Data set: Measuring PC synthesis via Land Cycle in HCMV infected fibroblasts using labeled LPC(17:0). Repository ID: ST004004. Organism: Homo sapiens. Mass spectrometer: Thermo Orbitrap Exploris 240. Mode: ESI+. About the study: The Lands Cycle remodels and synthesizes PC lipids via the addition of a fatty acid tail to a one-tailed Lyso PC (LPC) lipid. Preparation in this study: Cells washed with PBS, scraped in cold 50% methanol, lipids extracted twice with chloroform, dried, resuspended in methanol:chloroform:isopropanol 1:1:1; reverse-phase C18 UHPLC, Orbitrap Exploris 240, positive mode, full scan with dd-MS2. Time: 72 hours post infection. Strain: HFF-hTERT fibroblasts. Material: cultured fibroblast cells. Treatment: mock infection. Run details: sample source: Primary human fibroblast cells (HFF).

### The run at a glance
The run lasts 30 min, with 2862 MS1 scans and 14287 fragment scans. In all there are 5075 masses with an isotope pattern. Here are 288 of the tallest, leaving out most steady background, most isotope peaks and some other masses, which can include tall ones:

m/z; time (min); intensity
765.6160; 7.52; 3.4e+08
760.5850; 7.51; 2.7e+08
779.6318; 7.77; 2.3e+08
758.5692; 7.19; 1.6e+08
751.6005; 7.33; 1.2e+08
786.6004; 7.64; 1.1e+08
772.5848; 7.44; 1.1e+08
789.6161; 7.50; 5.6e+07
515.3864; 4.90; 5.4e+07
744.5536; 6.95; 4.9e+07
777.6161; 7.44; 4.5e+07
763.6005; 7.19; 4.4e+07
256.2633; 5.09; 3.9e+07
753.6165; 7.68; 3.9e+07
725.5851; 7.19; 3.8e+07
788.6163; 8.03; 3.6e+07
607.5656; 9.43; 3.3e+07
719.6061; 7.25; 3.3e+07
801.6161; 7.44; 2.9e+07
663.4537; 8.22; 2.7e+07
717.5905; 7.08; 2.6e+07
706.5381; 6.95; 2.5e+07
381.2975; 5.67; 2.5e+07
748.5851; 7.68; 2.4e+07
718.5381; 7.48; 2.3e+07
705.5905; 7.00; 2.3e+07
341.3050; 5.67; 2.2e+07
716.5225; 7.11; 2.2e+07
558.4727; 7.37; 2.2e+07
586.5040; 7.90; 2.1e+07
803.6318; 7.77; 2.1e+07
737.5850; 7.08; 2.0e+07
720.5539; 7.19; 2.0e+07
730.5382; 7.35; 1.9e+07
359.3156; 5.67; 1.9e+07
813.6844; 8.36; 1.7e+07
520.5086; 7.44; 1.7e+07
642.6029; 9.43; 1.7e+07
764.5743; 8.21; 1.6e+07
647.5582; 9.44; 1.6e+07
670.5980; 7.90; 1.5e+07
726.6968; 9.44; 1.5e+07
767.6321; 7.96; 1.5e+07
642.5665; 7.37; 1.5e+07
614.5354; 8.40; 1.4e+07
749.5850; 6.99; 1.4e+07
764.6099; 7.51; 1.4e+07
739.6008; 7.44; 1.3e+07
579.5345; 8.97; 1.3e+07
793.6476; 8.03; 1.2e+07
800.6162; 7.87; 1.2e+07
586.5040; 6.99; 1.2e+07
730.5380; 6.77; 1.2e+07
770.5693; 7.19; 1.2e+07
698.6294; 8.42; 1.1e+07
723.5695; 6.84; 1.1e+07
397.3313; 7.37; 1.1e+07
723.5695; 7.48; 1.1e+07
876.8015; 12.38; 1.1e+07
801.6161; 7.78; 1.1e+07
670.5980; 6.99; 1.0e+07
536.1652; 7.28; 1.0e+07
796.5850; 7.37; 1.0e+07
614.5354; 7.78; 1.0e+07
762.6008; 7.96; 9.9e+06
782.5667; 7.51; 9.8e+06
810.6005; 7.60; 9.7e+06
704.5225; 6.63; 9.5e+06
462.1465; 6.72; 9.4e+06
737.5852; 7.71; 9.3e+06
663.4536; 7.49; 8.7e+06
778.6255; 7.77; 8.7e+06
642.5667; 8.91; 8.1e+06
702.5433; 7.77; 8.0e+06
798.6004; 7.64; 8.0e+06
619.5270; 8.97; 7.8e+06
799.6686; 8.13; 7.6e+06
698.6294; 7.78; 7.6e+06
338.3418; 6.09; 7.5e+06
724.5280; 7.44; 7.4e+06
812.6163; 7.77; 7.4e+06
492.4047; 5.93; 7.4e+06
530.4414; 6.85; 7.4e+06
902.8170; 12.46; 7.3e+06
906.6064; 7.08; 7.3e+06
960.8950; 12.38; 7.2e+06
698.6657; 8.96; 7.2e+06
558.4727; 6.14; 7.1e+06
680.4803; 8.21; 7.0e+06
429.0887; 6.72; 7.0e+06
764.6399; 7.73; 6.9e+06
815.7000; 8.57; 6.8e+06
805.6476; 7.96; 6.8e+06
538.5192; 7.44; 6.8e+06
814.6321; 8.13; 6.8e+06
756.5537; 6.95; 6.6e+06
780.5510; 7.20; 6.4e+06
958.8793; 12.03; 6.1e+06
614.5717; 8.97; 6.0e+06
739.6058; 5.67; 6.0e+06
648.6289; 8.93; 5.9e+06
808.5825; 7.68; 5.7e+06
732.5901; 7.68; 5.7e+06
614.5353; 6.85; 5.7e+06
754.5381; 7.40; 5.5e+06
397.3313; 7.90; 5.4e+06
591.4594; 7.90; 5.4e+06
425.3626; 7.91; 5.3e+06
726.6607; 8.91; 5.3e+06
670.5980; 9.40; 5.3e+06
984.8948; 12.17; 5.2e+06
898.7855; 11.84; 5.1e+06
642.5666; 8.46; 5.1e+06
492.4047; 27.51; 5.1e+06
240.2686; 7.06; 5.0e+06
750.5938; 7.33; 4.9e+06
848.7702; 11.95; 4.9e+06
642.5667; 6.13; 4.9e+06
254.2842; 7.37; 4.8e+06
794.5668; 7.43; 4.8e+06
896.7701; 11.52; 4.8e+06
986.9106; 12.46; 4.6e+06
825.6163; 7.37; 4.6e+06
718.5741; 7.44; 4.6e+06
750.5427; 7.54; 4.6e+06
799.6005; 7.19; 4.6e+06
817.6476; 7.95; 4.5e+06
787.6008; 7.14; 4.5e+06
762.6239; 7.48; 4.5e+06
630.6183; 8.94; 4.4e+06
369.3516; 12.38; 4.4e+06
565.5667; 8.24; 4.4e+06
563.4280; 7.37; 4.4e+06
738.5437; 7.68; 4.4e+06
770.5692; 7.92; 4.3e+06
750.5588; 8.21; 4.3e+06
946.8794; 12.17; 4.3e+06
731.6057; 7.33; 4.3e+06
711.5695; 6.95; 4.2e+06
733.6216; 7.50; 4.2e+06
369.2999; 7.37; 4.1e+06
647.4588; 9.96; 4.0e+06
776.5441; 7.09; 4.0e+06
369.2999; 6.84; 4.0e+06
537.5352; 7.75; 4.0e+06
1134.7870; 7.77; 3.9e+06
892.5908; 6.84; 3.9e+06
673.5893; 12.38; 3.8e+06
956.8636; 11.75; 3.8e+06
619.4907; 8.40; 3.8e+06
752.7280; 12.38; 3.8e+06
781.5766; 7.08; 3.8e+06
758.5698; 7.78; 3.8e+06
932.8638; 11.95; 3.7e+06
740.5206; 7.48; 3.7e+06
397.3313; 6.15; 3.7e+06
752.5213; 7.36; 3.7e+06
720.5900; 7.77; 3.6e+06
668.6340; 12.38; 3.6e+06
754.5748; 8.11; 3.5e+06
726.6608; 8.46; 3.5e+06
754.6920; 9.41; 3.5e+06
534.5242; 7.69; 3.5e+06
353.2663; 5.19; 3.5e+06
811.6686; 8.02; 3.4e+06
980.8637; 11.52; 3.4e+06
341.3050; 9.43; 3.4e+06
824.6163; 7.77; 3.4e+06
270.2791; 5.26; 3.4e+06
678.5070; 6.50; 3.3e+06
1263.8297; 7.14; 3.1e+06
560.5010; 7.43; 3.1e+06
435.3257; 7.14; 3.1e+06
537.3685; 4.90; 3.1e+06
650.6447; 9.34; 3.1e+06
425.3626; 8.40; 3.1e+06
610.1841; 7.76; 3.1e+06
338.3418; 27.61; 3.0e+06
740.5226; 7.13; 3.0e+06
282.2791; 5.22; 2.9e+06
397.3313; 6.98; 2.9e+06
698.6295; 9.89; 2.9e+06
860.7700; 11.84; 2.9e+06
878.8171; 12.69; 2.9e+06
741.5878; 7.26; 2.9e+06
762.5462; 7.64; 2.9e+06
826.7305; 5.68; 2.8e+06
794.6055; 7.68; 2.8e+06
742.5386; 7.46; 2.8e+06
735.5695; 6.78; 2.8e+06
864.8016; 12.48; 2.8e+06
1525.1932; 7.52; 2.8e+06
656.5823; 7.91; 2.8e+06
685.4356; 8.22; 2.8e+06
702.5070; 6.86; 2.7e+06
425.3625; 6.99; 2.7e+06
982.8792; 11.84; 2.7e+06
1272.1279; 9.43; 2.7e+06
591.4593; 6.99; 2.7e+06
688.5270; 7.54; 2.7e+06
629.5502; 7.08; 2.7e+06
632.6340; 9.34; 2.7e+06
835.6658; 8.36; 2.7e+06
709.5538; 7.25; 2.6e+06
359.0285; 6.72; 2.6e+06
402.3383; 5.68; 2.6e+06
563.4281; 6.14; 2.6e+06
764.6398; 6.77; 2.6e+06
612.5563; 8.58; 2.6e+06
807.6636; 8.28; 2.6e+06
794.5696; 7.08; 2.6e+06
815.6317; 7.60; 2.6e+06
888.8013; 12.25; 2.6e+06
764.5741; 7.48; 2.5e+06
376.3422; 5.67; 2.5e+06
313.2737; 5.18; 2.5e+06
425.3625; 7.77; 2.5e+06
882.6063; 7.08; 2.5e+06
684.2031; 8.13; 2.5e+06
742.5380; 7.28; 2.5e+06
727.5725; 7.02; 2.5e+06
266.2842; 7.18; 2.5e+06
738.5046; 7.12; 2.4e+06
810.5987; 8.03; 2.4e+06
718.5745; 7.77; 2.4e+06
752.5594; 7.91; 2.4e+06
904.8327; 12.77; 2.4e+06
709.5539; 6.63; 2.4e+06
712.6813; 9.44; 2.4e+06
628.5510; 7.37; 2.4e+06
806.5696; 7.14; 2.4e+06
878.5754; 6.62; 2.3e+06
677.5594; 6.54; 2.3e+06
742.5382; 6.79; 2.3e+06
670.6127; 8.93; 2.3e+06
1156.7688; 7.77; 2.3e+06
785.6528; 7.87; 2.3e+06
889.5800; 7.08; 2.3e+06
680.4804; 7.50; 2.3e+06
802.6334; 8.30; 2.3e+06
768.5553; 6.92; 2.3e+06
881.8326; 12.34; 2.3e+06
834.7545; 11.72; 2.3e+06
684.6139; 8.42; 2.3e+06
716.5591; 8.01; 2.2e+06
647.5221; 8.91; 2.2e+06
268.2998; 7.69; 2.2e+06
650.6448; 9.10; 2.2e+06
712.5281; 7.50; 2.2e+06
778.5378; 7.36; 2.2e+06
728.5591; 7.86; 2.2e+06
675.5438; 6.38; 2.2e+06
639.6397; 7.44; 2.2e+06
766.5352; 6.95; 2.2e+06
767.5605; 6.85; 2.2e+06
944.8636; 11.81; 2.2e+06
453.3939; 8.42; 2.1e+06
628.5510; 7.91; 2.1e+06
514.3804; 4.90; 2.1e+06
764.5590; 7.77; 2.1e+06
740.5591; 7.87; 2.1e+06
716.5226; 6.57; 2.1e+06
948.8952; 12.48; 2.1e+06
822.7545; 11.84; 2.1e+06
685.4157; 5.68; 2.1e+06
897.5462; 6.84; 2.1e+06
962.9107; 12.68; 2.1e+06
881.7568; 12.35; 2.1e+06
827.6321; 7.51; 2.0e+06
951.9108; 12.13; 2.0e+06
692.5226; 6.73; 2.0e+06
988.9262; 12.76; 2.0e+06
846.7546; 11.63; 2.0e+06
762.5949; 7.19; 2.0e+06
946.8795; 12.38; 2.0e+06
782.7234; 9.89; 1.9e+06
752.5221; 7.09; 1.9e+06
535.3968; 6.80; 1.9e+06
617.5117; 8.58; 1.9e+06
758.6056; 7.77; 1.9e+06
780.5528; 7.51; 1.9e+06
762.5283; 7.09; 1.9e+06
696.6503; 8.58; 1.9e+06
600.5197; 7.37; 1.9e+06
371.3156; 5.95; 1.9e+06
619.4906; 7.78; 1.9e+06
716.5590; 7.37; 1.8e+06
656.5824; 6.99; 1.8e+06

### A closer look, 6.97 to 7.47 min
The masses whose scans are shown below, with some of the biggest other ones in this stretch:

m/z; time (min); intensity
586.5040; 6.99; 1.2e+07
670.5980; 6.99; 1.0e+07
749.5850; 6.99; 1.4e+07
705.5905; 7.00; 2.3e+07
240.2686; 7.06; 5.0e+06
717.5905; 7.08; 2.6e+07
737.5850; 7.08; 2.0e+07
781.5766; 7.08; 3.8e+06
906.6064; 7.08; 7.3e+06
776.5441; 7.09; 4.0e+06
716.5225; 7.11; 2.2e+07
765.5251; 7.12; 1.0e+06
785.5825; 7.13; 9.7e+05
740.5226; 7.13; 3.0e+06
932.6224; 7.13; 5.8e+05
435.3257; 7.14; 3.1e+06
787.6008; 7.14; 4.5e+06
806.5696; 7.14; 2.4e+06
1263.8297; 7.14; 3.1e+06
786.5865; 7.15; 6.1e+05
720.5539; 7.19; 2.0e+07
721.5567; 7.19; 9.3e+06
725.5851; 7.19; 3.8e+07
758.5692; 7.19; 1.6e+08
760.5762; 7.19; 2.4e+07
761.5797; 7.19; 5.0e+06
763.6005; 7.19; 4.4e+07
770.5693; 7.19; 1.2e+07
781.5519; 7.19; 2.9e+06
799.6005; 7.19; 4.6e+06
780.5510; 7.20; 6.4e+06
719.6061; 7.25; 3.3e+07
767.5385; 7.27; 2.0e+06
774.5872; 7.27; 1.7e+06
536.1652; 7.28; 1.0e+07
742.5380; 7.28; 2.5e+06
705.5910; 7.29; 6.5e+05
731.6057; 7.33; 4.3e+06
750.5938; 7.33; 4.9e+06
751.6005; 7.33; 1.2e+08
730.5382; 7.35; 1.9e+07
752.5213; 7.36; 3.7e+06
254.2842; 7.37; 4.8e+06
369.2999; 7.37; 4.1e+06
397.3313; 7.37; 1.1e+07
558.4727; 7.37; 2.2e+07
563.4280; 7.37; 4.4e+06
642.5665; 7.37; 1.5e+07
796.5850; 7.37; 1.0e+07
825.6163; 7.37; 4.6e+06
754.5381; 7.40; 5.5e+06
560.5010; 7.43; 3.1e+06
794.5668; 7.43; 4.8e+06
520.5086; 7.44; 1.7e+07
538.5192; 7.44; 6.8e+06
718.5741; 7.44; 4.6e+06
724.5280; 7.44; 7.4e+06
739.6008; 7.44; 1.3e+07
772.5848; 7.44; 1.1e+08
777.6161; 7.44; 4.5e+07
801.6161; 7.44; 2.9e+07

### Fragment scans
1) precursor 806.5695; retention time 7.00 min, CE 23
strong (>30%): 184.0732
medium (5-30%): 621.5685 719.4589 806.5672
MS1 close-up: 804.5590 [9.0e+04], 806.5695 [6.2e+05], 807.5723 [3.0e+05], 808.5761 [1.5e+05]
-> phosphatidylcholine; PC 38:6; C46H80NO8P; [M+H]+.
Assigned peaks: 184.0732 C5H15NO4P+; 806.5672 C46H81NO8P+ precursor

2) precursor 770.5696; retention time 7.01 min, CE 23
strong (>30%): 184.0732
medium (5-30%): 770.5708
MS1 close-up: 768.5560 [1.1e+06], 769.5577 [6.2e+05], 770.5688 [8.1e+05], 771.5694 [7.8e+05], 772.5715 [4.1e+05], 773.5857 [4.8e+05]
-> Tentative composition C43H81NO8P+. Estimated probability 0.81.
Assigned peaks: 184.0732 C5H15NO4P+; 770.5708 C43H81NO8P+ precursor

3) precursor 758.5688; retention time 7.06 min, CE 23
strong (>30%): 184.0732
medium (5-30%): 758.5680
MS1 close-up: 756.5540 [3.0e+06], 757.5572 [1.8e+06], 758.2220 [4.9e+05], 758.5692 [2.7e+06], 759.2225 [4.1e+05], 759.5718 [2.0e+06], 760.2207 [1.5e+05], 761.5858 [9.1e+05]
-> phosphatidylcholine; PC 34:2; C42H80NO8P; [M+H]+.
Assigned peaks: 184.0732 C5H15NO4P+; 758.5680 C42H81NO8P+ precursor

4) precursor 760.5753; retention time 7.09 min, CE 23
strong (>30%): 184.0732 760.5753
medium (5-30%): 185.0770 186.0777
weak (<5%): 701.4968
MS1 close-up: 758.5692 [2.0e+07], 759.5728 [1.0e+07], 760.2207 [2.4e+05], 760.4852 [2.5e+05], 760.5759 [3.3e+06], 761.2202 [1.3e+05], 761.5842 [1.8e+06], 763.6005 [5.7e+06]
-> Likely the lipid PC 34:2 (C42H80NO8P, [M+H]+). The selected precursor is its M+2 isotope peak. Estimated probability 0.78.

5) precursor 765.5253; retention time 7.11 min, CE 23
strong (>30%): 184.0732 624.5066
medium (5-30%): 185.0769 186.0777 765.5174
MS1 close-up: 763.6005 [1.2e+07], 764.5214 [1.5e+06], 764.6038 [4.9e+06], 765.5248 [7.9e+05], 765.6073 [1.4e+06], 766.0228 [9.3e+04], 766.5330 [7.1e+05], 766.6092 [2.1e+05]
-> Composition C43H75NO8P+; not identified further. Estimated probability 0.97. Class: Glycerophospholipids. The selected precursor is its M+1 isotope peak. The spectrum may be mixed.

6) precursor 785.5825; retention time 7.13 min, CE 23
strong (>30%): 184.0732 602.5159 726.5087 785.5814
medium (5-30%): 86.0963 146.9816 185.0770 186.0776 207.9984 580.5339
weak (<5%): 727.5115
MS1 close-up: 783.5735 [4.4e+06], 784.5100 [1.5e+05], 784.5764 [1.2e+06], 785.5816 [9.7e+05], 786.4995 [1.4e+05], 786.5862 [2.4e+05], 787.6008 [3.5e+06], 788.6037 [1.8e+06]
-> Tentative composition C43H82N2O8P+. This ion alone may not settle the call. Estimated probability 0.69.
Assigned peaks: 86.0963 C5H12N+; 184.0732 C5H15NO4P+; 602.5159 C38H68NO4+; 726.5087 C40H73NO8P+ (loss of C3H9N); 785.5814 C43H82N2O8P+ precursor

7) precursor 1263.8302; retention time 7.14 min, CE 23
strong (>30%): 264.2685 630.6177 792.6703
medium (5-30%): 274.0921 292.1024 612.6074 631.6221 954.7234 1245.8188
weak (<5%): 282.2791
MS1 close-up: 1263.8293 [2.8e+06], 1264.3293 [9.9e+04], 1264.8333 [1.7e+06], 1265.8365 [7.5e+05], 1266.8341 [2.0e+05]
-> Composition C65H119N2O21+; not identified further. Some main peaks are unassigned, so the spectrum may be mixed.

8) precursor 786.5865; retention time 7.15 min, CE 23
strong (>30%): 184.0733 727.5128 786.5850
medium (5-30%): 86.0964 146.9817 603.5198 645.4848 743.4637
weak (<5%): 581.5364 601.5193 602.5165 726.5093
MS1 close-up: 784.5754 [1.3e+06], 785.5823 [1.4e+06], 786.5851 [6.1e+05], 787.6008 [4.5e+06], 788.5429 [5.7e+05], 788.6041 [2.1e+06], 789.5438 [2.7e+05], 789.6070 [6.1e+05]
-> Mass differences fit C3H9N to 727.5128.

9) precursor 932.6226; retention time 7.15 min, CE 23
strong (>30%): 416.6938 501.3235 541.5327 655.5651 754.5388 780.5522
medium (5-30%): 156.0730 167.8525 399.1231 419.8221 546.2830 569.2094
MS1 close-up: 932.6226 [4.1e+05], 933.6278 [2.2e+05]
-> Tentative composition C49H91NO13P+. Estimated probability 0.53.
Assigned peaks: 399.1231 C25H19O5+; 501.3235 C33H43NO3+•; 541.5327 C38H69O+; 546.2830 C26H45NO9P+; 655.5651 C43H75O4+; 754.5388 C42H77NO8P+; 780.5522 C44H79NO8P+

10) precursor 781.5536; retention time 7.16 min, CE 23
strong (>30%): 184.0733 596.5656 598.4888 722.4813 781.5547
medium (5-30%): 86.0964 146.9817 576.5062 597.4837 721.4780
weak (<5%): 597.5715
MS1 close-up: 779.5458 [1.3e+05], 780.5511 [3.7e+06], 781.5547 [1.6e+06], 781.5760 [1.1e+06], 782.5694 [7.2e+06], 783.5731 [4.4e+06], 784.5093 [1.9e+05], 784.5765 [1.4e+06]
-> [M+Na]+ of PC 34:2, C42H80NO8P. The selected precursor is its M+1 isotope peak. Estimated probability 0.92.

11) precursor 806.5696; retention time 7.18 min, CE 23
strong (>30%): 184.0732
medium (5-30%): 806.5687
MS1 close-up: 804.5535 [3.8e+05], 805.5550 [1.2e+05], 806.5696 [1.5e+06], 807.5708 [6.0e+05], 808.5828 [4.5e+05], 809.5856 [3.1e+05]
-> Level 3: PC 38:6 | C46H80NO8P | [M+H]+.
Assigned peaks: 184.0732 C5H15NO4P+; 806.5687 C46H81NO8P+ precursor

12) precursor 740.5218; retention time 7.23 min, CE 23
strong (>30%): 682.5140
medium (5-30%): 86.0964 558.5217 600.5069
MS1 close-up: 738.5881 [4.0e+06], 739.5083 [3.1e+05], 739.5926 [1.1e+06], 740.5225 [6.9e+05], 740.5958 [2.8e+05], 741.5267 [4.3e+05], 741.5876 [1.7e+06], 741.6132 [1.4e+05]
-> Tentative composition C41H75NO8P+. This spectrum alone may not be enough to confirm it.

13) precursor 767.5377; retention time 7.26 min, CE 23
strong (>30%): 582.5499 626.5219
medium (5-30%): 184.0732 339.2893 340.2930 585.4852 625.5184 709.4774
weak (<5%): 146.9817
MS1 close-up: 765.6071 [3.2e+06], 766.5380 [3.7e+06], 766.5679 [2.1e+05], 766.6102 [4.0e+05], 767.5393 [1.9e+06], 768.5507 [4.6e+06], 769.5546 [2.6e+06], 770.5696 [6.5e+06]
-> Tentative composition C41H78NNaO8P+. The selected precursor is its M+1 isotope peak.

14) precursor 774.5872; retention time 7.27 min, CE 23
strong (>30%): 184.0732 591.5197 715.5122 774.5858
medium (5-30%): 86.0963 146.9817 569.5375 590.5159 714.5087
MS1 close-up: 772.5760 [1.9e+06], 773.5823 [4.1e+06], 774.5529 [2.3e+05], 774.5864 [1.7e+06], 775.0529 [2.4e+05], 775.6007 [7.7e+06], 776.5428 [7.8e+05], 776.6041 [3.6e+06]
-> Mass differences fit C3H9N to 715.5122.

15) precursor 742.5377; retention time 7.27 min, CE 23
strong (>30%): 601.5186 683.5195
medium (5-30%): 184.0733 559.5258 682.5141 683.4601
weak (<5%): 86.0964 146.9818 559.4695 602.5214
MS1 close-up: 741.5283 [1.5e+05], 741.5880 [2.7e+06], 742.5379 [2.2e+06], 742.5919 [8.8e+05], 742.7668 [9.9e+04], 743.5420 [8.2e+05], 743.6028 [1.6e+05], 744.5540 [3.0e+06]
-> Composition C39H78NNaO8P+; not identified further. Estimated probability 0.93. Class: Glycerophospholipids. This ion alone may not settle the call.
Assigned peaks: 86.0964 C5H12N+; 146.9818 C2H5NaO4P+; 559.4695 C34H64NaO4+; 682.5141 C37H74NNaO6P+ (loss of C2H4O2); 683.4601 C36H69NaO8P+ (loss of C3H9N)

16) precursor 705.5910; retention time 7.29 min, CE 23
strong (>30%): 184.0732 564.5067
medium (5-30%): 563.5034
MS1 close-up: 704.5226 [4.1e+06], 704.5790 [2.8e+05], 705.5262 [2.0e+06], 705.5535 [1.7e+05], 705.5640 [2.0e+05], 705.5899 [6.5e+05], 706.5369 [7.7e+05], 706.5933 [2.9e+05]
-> Composition C39H82N2O6P+; not identified further. The spectrum may be mixed.

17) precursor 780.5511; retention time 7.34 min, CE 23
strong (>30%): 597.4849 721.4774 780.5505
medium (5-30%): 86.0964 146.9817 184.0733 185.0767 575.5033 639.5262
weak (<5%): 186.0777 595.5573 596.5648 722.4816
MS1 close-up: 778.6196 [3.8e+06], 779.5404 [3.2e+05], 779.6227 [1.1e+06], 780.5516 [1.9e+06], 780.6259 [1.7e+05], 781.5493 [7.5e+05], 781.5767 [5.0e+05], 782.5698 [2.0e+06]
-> This mass peaks at the same time as that of scan 3, and the two masses fit one molecule, C42H80NO8P, as [M+H]+ there and [M+Na]+ here. The ion is then C42H80NNaO8P+.
Assigned peaks: 86.0964 C5H12N+; 146.9817 C2H5NaO4P+; 575.5033 C37H67O4+; 721.4774 C39H71NaO8P+ (loss of C3H9N); 780.5505 C42H80NNaO8P+ precursor

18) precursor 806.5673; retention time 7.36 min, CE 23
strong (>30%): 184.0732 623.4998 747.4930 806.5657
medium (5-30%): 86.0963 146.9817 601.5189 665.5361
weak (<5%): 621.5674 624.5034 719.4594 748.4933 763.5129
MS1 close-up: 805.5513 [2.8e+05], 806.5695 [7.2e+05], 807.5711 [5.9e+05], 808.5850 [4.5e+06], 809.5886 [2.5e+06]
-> Likely the lipid PC 36:3 (C44H82NO8P, [M+Na]+). Estimated probability 0.83.
Assigned peaks: 86.0963 C5H12N+; 146.9817 C2H5NaO4P+; 601.5189 C39H69O4+; 747.4930 C41H73NaO8P+ (loss of C3H9N); 806.5657 C44H82NNaO8P+ precursor

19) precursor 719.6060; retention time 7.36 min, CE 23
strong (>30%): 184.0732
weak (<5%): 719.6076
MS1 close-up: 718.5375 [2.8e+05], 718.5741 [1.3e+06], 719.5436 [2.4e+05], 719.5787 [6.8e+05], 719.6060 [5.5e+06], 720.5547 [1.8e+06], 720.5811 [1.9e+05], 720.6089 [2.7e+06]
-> [M+H]+ of SM 35:0;O2, C40H83N2O6P. Estimated probability 0.98.
Assigned peaks: 184.0732 C5H15NO4P+; 719.6076 C40H84N2O6P+ precursor

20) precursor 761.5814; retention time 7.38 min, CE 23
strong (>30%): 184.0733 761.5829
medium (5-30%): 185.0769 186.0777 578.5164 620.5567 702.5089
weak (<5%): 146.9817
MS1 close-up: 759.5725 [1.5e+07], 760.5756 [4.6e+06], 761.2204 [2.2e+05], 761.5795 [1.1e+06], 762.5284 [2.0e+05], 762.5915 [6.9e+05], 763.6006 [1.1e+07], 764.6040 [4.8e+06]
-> Tentative composition C41H82N2O8P+. This ion alone may not settle the call. Estimated probability 0.54.
Assigned peaks: 184.0733 C5H15NO4P+; 761.5829 C41H82N2O8P+ precursor

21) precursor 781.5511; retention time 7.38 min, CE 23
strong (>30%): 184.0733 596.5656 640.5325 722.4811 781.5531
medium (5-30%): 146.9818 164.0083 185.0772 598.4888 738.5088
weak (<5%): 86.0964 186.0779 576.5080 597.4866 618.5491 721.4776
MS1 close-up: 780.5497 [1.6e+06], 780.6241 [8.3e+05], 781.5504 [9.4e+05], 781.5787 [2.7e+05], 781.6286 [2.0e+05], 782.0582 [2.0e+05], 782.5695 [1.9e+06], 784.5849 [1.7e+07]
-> Mass differences fit C2H8NO4P to 640.5325.

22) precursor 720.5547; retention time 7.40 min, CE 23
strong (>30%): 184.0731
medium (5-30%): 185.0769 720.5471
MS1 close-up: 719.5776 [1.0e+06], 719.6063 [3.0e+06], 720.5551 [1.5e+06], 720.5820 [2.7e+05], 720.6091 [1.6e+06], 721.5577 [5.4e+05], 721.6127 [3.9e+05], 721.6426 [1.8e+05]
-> [M+H]+ of PC 31:0, C39H78NO8P. Estimated probability 0.95.
Assigned peaks: 184.0731 C5H15NO4P+; 720.5471 C39H79NO8P+ precursor

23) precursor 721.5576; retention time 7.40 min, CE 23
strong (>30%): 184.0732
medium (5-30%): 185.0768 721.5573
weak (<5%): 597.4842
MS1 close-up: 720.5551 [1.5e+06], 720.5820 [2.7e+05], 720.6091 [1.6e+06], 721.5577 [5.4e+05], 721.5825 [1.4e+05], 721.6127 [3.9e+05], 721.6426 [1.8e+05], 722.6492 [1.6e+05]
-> Likely the lipid PC 31:0 (C39H78NO8P, [M+H]+). The selected precursor is its M+1 isotope peak. Estimated probability 0.74. The spectrum may be mixed.

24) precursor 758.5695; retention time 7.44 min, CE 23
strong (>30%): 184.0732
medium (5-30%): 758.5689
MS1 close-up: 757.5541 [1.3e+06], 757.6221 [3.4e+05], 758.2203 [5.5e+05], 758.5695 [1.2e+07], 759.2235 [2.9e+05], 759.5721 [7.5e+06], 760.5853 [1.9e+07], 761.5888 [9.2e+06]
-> C42H81NO8P+; most likely C42H80NO8P as [M+H]+. No structure assigned. Estimated probability 0.98. Class: Glycerophospholipids.
Assigned peaks: 184.0732 C5H15NO4P+; 758.5689 C42H81NO8P+ precursor

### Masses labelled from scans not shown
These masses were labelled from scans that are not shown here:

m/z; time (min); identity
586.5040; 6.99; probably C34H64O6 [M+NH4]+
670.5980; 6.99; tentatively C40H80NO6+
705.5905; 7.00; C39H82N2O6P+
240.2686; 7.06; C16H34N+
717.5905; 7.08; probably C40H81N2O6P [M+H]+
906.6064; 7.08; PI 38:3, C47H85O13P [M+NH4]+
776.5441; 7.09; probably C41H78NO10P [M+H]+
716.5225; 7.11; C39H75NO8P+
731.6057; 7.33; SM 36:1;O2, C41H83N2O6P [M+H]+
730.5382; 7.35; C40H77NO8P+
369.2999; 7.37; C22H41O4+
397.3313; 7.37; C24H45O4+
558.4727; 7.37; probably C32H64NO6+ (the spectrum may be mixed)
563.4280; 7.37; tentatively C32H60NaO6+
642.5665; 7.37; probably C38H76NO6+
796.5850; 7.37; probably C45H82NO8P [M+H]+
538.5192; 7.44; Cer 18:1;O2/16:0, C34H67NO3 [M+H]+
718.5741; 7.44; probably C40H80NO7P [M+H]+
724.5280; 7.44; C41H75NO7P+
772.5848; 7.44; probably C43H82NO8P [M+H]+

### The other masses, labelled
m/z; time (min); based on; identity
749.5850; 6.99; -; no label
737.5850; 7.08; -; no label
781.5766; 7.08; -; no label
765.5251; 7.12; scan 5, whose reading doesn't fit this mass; no label
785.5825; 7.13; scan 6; tentatively C43H82N2O8P+
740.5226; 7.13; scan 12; tentatively C41H75NO8P+
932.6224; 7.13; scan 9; tentatively C49H91NO13P+
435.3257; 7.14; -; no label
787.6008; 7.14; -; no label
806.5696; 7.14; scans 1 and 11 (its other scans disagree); PC 38:6, C46H80NO8P [M+H]+
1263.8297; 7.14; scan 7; probably C65H119N2O21+ (the spectrum may be mixed)
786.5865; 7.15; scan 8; no label
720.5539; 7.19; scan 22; PC 31:0, C39H78NO8P [M+H]+
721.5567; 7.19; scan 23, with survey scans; probably an isotope peak of 720.5539
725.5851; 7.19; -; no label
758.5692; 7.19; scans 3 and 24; PC 34:2, C42H80NO8P [M+H]+
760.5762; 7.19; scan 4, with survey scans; probably an isotope peak of 758.5692
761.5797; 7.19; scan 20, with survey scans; probably an isotope peak of 758.5692, and not the ion that its scan alone suggests
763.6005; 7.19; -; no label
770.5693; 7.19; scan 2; tentatively C43H81NO8P+
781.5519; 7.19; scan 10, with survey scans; probably an isotope peak of 780.5510
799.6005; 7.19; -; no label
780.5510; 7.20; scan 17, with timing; probably [M+Na]+ of the molecule that gives 758.5692 (PC 34:2)
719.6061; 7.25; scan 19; SM 35:0;O2, C40H83N2O6P [M+H]+
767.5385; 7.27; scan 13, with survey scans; probably an isotope peak of 766.5380
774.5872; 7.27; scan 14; no label
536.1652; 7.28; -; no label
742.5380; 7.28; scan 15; probably C39H78NNaO8P+
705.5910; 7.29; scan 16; probably C39H82N2O6P+ (the spectrum may be mixed)
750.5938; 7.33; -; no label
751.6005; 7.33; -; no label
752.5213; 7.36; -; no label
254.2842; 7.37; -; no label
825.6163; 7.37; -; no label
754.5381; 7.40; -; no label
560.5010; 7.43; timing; probably [M+Na]+ of the molecule that gives 538.5192 (Cer 18:1;O2/16:0)
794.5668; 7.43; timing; probably [M+Na]+ of the molecule that gives 772.5848 (C43H82NO8P)
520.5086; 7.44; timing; probably [M+H-H2O]+ of the molecule that gives 538.5192 (Cer 18:1;O2/16:0)
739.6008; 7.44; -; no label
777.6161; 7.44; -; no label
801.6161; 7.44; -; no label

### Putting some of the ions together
- At 7.19 min, 2 masses probably come from one molecule, PC 34:2 (C42H80NO8P): 758.5692 [M+H]+ and 780.5510 [M+Na]+.
- At 7.44 min, 3 masses probably come from one molecule, Cer 18:1;O2/16:0 (C34H67NO3): 538.5192 [M+H]+, 560.5010 [M+Na]+ and 520.5086 [M+H-H2O]+.
- At 7.44 min, 2 masses probably come from one molecule, C43H82NO8P: 772.5848 [M+H]+ and 794.5668 [M+Na]+.